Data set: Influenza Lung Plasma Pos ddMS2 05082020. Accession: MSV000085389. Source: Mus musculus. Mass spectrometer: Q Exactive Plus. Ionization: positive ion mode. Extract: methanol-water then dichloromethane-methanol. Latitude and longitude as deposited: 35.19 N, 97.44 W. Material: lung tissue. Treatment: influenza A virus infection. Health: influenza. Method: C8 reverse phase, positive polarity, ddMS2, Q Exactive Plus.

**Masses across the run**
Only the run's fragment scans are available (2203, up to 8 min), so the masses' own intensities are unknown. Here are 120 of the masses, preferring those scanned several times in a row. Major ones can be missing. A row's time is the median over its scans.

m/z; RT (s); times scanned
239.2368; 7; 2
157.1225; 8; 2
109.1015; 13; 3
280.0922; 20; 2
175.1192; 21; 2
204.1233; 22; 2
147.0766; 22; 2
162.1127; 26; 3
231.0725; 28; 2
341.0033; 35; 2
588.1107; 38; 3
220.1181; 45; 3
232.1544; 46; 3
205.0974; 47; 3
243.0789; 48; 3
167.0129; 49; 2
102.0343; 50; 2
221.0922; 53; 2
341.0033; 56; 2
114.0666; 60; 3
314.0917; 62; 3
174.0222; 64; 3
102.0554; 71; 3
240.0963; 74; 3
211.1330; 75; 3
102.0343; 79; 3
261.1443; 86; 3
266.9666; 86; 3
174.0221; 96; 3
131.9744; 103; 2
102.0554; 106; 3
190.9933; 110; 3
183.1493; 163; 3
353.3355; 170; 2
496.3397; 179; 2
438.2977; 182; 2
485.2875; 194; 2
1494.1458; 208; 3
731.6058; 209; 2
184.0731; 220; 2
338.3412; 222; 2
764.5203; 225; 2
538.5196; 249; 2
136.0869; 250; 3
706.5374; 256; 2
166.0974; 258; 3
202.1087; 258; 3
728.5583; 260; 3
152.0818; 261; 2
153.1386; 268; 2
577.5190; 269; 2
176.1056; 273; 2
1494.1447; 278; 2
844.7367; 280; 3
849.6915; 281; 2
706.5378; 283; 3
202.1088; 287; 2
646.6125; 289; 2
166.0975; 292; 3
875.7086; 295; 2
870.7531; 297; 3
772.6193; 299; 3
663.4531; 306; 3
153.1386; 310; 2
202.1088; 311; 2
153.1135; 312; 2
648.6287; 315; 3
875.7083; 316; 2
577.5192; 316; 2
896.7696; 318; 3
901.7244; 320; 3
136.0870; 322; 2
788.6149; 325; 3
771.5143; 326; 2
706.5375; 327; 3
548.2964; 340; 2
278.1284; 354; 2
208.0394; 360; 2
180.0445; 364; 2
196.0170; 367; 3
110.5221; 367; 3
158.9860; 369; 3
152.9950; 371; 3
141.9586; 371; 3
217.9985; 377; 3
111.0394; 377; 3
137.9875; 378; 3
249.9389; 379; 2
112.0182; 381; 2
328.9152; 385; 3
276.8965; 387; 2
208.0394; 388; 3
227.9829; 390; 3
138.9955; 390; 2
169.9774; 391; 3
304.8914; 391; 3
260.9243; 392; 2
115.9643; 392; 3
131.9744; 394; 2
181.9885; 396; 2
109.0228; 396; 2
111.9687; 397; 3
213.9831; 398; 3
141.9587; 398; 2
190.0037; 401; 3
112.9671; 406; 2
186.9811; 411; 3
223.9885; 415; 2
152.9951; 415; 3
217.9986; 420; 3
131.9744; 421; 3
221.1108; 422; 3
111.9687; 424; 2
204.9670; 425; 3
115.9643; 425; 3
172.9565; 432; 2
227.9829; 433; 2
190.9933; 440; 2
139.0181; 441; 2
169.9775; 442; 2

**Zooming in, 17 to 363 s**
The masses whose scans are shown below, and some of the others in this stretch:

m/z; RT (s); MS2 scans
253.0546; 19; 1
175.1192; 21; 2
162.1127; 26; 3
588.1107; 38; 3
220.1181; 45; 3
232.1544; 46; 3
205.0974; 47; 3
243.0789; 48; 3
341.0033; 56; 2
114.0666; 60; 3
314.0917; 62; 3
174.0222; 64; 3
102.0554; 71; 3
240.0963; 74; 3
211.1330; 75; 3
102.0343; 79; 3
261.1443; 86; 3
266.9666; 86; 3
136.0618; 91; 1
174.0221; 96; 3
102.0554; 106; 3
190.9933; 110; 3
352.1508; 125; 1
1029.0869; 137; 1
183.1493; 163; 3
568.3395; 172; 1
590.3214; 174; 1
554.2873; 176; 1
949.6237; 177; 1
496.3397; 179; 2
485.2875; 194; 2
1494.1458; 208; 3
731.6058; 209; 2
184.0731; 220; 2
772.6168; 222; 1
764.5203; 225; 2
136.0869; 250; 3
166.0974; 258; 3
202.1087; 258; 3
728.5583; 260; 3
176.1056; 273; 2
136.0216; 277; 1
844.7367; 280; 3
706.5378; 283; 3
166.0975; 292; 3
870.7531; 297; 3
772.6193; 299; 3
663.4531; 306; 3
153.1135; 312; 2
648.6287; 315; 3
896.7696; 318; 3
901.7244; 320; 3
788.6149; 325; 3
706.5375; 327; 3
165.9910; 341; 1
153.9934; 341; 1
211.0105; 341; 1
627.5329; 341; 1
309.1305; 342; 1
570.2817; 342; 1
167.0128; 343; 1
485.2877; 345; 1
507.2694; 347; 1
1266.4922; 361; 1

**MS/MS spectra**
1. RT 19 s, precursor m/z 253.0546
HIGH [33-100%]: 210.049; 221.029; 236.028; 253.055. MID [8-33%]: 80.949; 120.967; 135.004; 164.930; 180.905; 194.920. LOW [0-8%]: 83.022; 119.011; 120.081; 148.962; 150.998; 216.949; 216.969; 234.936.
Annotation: Ion C7H10N4NaO5+, likely [M+Na]+ of C7H10N4O5; structure open. Another ion of the same compound would help confirm this.
Fragment ions:
  m/z 253.055 C7H10N4NaO5+ precursor
  m/z 236.028 C7H7N3NaO5+ (loss of NH3)
  m/z 221.029 C6H6N4NaO4+ (loss of CH4O)
  m/z 210.049 C6H9N3NaO4+ (loss of HNCO)
  m/z 135.004 C2H3N2O5+ (loss of C5H7N2Na)
  m/z 119.011 C5H4NaO2+ (loss of C2H6N4O3)

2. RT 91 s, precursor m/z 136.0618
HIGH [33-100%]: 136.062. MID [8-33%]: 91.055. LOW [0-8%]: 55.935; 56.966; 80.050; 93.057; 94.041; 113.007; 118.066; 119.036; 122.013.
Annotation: Ion formula C5H6N5+; adduct and structure open.

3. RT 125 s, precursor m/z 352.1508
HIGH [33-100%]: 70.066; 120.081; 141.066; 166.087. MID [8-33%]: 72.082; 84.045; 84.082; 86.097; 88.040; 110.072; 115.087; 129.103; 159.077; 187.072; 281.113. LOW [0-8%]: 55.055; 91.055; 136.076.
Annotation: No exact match. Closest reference: Glu-Val-Phe, CC(C)C(NC(=O)C(N)CCC(=O)O)C(=O)NC(Cc1ccccc1)C(=O)O ([M+H]+ 394.1973), shifted by -42.0470 (-C3H6). 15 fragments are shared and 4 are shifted. Ion C16H22N3O6+, neutral C16H21N3O6. The scaffold is a hypothesis.
Fragment ions:
  m/z 187.072 C7H11N2O4+ (loss of C9H11NO2)
  m/z 166.087 C9H12NO2+ (loss of C7H10N2O4)
  m/z 159.077 C6H11N2O3+ (loss of C10H11NO3)
  m/z 141.066 C6H9N2O2+
  m/z 136.076 C8H10NO+
  m/z 129.103 C6H13N2O+
  m/z 120.081 C8H10N+
  m/z 110.072 C5H8N3+
  m/z 86.097 C5H12N+
  m/z 84.082 C5H10N+
  m/z 84.045 C4H6NO+
  m/z 72.082 C4H10N+
  m/z 70.066 C4H8N+
  m/z 55.055 C4H7+

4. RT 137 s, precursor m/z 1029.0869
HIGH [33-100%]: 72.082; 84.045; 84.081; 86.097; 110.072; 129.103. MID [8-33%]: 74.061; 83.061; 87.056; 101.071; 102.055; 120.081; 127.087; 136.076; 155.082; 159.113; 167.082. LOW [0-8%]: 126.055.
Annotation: Small ions: 136.076 C8H10NO+, 126.055 C6H8NO2+, 120.081 C8H10N+, 110.072 C5H8N3+, 102.055 C4H8NO2+, 101.071 C4H9N2O+, 87.056 C3H7N2O+, 86.097 C5H12N+, 84.081 C5H10N+, 84.045 C4H6NO+, 83.061 C4H7N2+, 74.061 C3H8NO+, 72.082 C4H10N+.

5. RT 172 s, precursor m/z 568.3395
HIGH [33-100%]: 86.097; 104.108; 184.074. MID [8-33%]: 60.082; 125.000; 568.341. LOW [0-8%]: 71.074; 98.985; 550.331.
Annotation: Level 3: LPC 22:6 | C30H50NO7P | [M+H]+.
Fragment ions:
  m/z 568.341 C30H51NO7P+ precursor
  m/z 550.331 C30H49NO6P+ (loss of H2O)
  m/z 184.074 C5H15NO4P+
  m/z 125.000 C2H6O4P+
  m/z 104.108 C5H14NO+
  m/z 98.985 H4O4P+
  m/z 86.097 C5H12N+
  m/z 60.082 C3H10N+

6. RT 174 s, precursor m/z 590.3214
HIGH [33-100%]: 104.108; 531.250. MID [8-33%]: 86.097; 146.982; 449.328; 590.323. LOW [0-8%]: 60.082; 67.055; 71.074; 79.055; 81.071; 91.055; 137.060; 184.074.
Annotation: Comes out with scan 5, and together they fit one molecule, C30H50NO7P, as [M+H]+ there and [M+Na]+ here. Tentatively the lipid LPC 22:6 (C30H50NO7P, [M+Na]+).
Fragment ions:
  m/z 590.323 C30H50NNaO7P+ precursor
  m/z 531.250 C27H41NaO7P+ (loss of C3H9N)
  m/z 146.982 C2H5NaO4P+
  m/z 137.060 C8H9O2+
  m/z 104.108 C5H14NO+
  m/z 91.055 C7H7+
  m/z 86.097 C5H12N+
  m/z 81.071 C6H9+
  m/z 79.055 C6H7+
  m/z 67.055 C5H7+
  m/z 60.082 C3H10N+

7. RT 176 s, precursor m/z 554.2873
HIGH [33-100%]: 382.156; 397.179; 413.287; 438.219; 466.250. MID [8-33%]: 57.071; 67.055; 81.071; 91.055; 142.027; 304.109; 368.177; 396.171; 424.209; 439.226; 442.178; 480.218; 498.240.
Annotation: Tentative composition C28H45NO8P+. Another ion of the same compound would help confirm this.
Fragment ions:
  m/z 498.240 C25H39O8P+•
  m/z 480.218 C24H35NO7P+ (loss of C4H10O)
  m/z 466.250 C25H39O6P+•
  m/z 439.226 C23H36O6P+ (loss of C5H9NO2)
  m/z 438.219 C23H35O6P+•
  m/z 397.179 C20H30O6P+ (loss of C8H15NO2)
  m/z 396.171 C20H29O6P+•
  m/z 382.156 C19H27O6P+•
  m/z 142.027 C2H9NO4P+
  m/z 91.055 C7H7+
  m/z 81.071 C6H9+
  m/z 67.055 C5H7+
  m/z 57.071 C4H9+

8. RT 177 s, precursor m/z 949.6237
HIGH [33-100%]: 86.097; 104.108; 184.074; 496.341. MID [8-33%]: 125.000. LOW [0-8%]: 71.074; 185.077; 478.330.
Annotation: Small ions: 104.108 C5H14NO+, 86.097 C5H12N+.

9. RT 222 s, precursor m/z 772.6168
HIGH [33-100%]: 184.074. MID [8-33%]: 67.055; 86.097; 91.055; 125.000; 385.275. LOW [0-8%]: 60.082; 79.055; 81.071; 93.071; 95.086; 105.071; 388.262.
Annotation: Lipid PC O-36:2 (C44H86NO7P, [M+H]+); chains and positions are not fixed.
Fragment ions:
  m/z 388.262 C20H39NO4P+
  m/z 184.074 C5H15NO4P+
  m/z 125.000 C2H6O4P+
  m/z 105.071 C8H9+
  m/z 95.086 C7H11+
  m/z 93.071 C7H9+
  m/z 91.055 C7H7+
  m/z 86.097 C5H12N+
  m/z 81.071 C6H9+
  m/z 79.055 C6H7+
  m/z 67.055 C5H7+
  m/z 60.082 C3H10N+

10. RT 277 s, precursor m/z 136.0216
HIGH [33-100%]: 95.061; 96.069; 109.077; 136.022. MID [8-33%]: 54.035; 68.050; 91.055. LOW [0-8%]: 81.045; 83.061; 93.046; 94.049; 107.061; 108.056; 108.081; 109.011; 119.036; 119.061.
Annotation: Tentative composition C7H6NS+. The call may need more than this one scan.

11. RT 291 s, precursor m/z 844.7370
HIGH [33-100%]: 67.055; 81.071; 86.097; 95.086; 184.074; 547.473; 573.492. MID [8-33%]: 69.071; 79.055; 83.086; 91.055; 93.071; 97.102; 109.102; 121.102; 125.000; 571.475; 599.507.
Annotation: Level 4: C53H98NO6+.
Fragment ions:
  m/z 599.507 C39H67O4+
  m/z 573.492 C37H65O4+
  m/z 571.475 C37H63O4+
  m/z 547.473 C35H63O4+
  m/z 121.102 C9H13+
  m/z 109.102 C8H13+
  m/z 97.102 C7H13+
  m/z 95.086 C7H11+
  m/z 93.071 C7H9+
  m/z 91.055 C7H7+
  m/z 86.097 C5H12N+
  m/z 83.086 C6H11+
  m/z 81.071 C6H9+
  m/z 79.055 C6H7+
  m/z 69.071 C5H9+
  m/z 67.055 C5H7+

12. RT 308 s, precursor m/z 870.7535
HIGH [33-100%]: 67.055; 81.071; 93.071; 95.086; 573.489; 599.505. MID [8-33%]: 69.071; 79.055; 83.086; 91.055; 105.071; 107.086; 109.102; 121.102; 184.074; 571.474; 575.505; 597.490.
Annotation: [M+NH4]+ of TG 52:5, C55H96O6 (rule-based lipid annotation).
Fragment ions:
  m/z 599.505 C39H67O4+
  m/z 597.490 C39H65O4+
  m/z 575.505 C37H67O4+
  m/z 573.489 C37H65O4+
  m/z 571.474 C37H63O4+
  m/z 121.102 C9H13+
  m/z 109.102 C8H13+
  m/z 107.086 C8H11+
  m/z 105.071 C8H9+
  m/z 95.086 C7H11+
  m/z 93.071 C7H9+
  m/z 91.055 C7H7+
  m/z 83.086 C6H11+
  m/z 81.071 C6H9+
  m/z 79.055 C6H7+
  m/z 69.071 C5H9+
  m/z 67.055 C5H7+

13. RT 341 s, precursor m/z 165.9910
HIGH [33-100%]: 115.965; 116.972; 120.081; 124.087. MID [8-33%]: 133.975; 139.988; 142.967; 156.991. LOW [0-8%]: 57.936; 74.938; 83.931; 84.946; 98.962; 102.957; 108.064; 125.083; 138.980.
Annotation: Reads as inorganic or metal-containing ion.

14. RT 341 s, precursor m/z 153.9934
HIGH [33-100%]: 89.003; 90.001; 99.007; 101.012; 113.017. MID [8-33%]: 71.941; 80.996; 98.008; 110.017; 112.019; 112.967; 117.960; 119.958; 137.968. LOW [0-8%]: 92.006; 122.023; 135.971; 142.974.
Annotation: Reads as inorganic or metal-containing ion. A better scan would help confirm this.

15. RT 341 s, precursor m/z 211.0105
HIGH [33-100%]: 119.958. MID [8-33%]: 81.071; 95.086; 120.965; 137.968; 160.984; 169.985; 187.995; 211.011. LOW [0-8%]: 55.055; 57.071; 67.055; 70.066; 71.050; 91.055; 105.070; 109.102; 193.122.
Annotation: Reads as inorganic or metal-containing ion.

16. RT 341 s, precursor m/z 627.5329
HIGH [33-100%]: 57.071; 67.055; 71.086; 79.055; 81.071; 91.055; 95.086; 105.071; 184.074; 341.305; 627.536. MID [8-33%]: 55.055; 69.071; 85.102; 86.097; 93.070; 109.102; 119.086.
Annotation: Small ions: 119.086 C9H11+, 109.102 C8H13+, 105.071 C8H9+, 95.086 C7H11+, 93.070 C7H9+, 91.055 C7H7+, 86.097 C5H12N+, 85.102 C6H13+, 81.071 C6H9+, 79.055 C6H7+, 71.086 C5H11+, 69.071 C5H9+, 67.055 C5H7+, 57.071 C4H9+, 55.055 C4H7+.

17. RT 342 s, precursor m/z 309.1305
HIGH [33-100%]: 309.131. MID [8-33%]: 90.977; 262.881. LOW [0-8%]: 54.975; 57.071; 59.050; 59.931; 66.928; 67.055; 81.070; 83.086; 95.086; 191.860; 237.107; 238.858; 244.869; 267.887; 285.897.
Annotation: Small ions: 95.086 C7H11+, 83.086 C6H11+, 81.070 C6H9+, 67.055 C5H7+, 59.050 C3H7O+, 57.071 C4H9+.

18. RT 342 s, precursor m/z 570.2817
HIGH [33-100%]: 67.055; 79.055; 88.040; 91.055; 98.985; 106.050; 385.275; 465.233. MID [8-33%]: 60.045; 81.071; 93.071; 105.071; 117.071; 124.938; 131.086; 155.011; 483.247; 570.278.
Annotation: Probably LPS 22:6, C28H44NO9P, as [M+H]+.
Fragment ions:
  m/z 155.011 C3H8O5P+
  m/z 131.086 C10H11+
  m/z 117.071 C9H9+
  m/z 106.050 C3H8NO3+
  m/z 105.071 C8H9+
  m/z 98.985 H4O4P+
  m/z 93.071 C7H9+
  m/z 91.055 C7H7+
  m/z 88.040 C3H6NO2+
  m/z 81.071 C6H9+
  m/z 79.055 C6H7+
  m/z 67.055 C5H7+
  m/z 60.045 C2H6NO+

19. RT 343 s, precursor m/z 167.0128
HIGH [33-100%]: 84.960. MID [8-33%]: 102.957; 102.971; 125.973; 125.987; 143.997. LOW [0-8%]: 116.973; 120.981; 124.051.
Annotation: Reads as inorganic or metal-containing ion.

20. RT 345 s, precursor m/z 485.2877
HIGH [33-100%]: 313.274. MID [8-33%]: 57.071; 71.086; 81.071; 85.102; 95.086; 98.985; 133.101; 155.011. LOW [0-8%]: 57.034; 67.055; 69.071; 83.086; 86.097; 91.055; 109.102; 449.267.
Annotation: Tentatively the lipid LPG 16:0 (C22H45O9P, [M+H]+).
Fragment ions:
  m/z 449.267 C22H42O7P+ (loss of 2 H2O)
  m/z 313.274 C19H37O3+ (loss of C3H9O6P)
  m/z 155.011 C3H8O5P+
  m/z 133.101 C10H13+
  m/z 109.102 C8H13+
  m/z 98.985 H4O4P+
  m/z 95.086 C7H11+
  m/z 91.055 C7H7+
  m/z 85.102 C6H13+
  m/z 83.086 C6H11+
  m/z 81.071 C6H9+
  m/z 71.086 C5H11+
  m/z 69.071 C5H9+
  m/z 67.055 C5H7+
  m/z 57.071 C4H9+
  m/z 57.034 C3H5O+

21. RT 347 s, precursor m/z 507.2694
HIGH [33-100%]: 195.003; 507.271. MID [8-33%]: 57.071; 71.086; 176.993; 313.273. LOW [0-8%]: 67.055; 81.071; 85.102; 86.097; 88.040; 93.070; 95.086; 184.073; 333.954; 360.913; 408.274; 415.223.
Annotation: Comes out with scan 20, and together they fit one molecule, C22H45O9P, as [M+H]+ there and [M+Na]+ here. Probably LPG 16:0, C22H45O9P, as [M+Na]+.
Fragment ions:
  m/z 507.271 C22H45NaO9P+ precursor
  m/z 415.223 C19H37NaO6P+ (loss of C3H8O3)
  m/z 195.003 C3H9NaO6P+
  m/z 176.993 C3H7NaO5P+
  m/z 95.086 C7H11+
  m/z 93.070 C7H9+
  m/z 85.102 C6H13+
  m/z 81.071 C6H9+
  m/z 71.086 C5H11+
  m/z 67.055 C5H7+
  m/z 57.071 C4H9+

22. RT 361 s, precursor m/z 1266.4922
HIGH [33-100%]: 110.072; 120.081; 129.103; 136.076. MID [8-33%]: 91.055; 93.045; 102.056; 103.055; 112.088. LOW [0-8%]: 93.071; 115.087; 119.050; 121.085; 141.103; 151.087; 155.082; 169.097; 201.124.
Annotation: Small ions: 136.076 C8H10NO+, 129.103 C6H13N2O+, 120.081 C8H10N+, 115.087 C5H11N2O+, 112.088 C5H10N3+, 110.072 C5H8N3+, 103.055 C8H7+, 102.056 C4H8NO2+, 93.071 C7H9+, 93.045 C5H5N2+, 91.055 C7H7+.

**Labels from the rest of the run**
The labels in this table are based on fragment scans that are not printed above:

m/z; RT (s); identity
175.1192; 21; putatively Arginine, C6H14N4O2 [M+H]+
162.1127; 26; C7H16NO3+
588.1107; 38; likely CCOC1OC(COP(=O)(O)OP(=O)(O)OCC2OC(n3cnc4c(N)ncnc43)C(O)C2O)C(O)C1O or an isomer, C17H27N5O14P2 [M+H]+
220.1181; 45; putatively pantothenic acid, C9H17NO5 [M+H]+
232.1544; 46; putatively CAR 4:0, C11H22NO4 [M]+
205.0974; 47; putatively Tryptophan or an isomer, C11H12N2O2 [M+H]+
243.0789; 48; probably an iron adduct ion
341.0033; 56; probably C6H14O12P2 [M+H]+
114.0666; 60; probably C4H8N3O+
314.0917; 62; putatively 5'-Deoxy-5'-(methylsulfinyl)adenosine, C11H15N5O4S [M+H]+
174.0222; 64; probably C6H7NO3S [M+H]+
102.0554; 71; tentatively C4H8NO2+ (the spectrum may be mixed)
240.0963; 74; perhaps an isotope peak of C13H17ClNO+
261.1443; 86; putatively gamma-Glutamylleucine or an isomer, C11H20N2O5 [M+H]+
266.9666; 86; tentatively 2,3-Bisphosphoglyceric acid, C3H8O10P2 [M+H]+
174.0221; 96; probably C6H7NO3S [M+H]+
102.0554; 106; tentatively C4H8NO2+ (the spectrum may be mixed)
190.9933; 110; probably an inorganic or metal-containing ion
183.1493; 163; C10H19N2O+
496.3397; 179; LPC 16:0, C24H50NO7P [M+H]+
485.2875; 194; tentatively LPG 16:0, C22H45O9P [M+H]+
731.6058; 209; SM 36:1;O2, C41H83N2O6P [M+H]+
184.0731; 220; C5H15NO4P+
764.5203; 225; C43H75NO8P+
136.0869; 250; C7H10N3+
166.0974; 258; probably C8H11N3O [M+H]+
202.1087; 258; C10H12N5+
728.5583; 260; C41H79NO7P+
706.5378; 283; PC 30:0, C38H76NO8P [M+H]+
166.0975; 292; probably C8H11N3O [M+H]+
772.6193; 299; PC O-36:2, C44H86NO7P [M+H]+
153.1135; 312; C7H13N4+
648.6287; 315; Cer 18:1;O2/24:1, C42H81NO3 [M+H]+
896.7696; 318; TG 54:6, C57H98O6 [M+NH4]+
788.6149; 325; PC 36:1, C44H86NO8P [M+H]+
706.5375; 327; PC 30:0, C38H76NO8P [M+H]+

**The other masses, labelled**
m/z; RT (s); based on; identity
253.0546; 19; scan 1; probably C7H10N4O5 [M+Na]+
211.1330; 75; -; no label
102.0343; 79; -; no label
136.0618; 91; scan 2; probably C5H6N5+
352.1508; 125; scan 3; probably C16H21N3O6 [M+H]+
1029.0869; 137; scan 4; no label
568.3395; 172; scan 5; LPC 22:6, C30H50NO7P [M+H]+
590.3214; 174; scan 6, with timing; probably [M+Na]+ of the molecule that gives 568.3395 (LPC 22:6)
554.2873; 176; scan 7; tentatively C28H45NO8P+
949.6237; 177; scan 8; no label
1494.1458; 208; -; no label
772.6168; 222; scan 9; PC O-36:2, C44H86NO7P [M+H]+
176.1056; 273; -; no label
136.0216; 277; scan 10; tentatively C7H6NS+
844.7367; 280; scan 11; C53H98NO6+
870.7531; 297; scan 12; TG 52:5, C55H96O6 [M+NH4]+
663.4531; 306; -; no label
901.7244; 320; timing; probably [M+Na]+ of the molecule that gives 896.7696 (TG 54:6)
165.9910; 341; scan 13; probably an inorganic or metal-containing ion
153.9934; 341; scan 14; probably an inorganic or metal-containing ion
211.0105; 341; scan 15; probably an inorganic or metal-containing ion
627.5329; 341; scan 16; no label
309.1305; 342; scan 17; no label
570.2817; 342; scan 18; likely LPS 22:6, C28H44NO9P [M+H]+
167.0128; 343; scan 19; probably an inorganic or metal-containing ion
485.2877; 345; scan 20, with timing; probably [M+H]+ of the molecule that gives 507.2694 (likely LPG 16:0)
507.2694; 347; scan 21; likely LPG 16:0, C22H45O9P [M+Na]+
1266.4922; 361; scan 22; no label

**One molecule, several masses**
- At 172 s, 2 masses probably come from one molecule, LPC 22:6 (C30H50NO7P): 568.3395 [M+H]+ and 590.3214 [M+Na]+.
- At 318 s, 2 masses probably come from one molecule, TG 54:6 (C57H98O6): 896.7696 [M+NH4]+ and 901.7244 [M+Na]+.
- At 347 s, 2 masses probably come from one molecule, likely LPG 16:0 (C22H45O9P): 507.2694 [M+Na]+ and 485.2877 [M+H]+.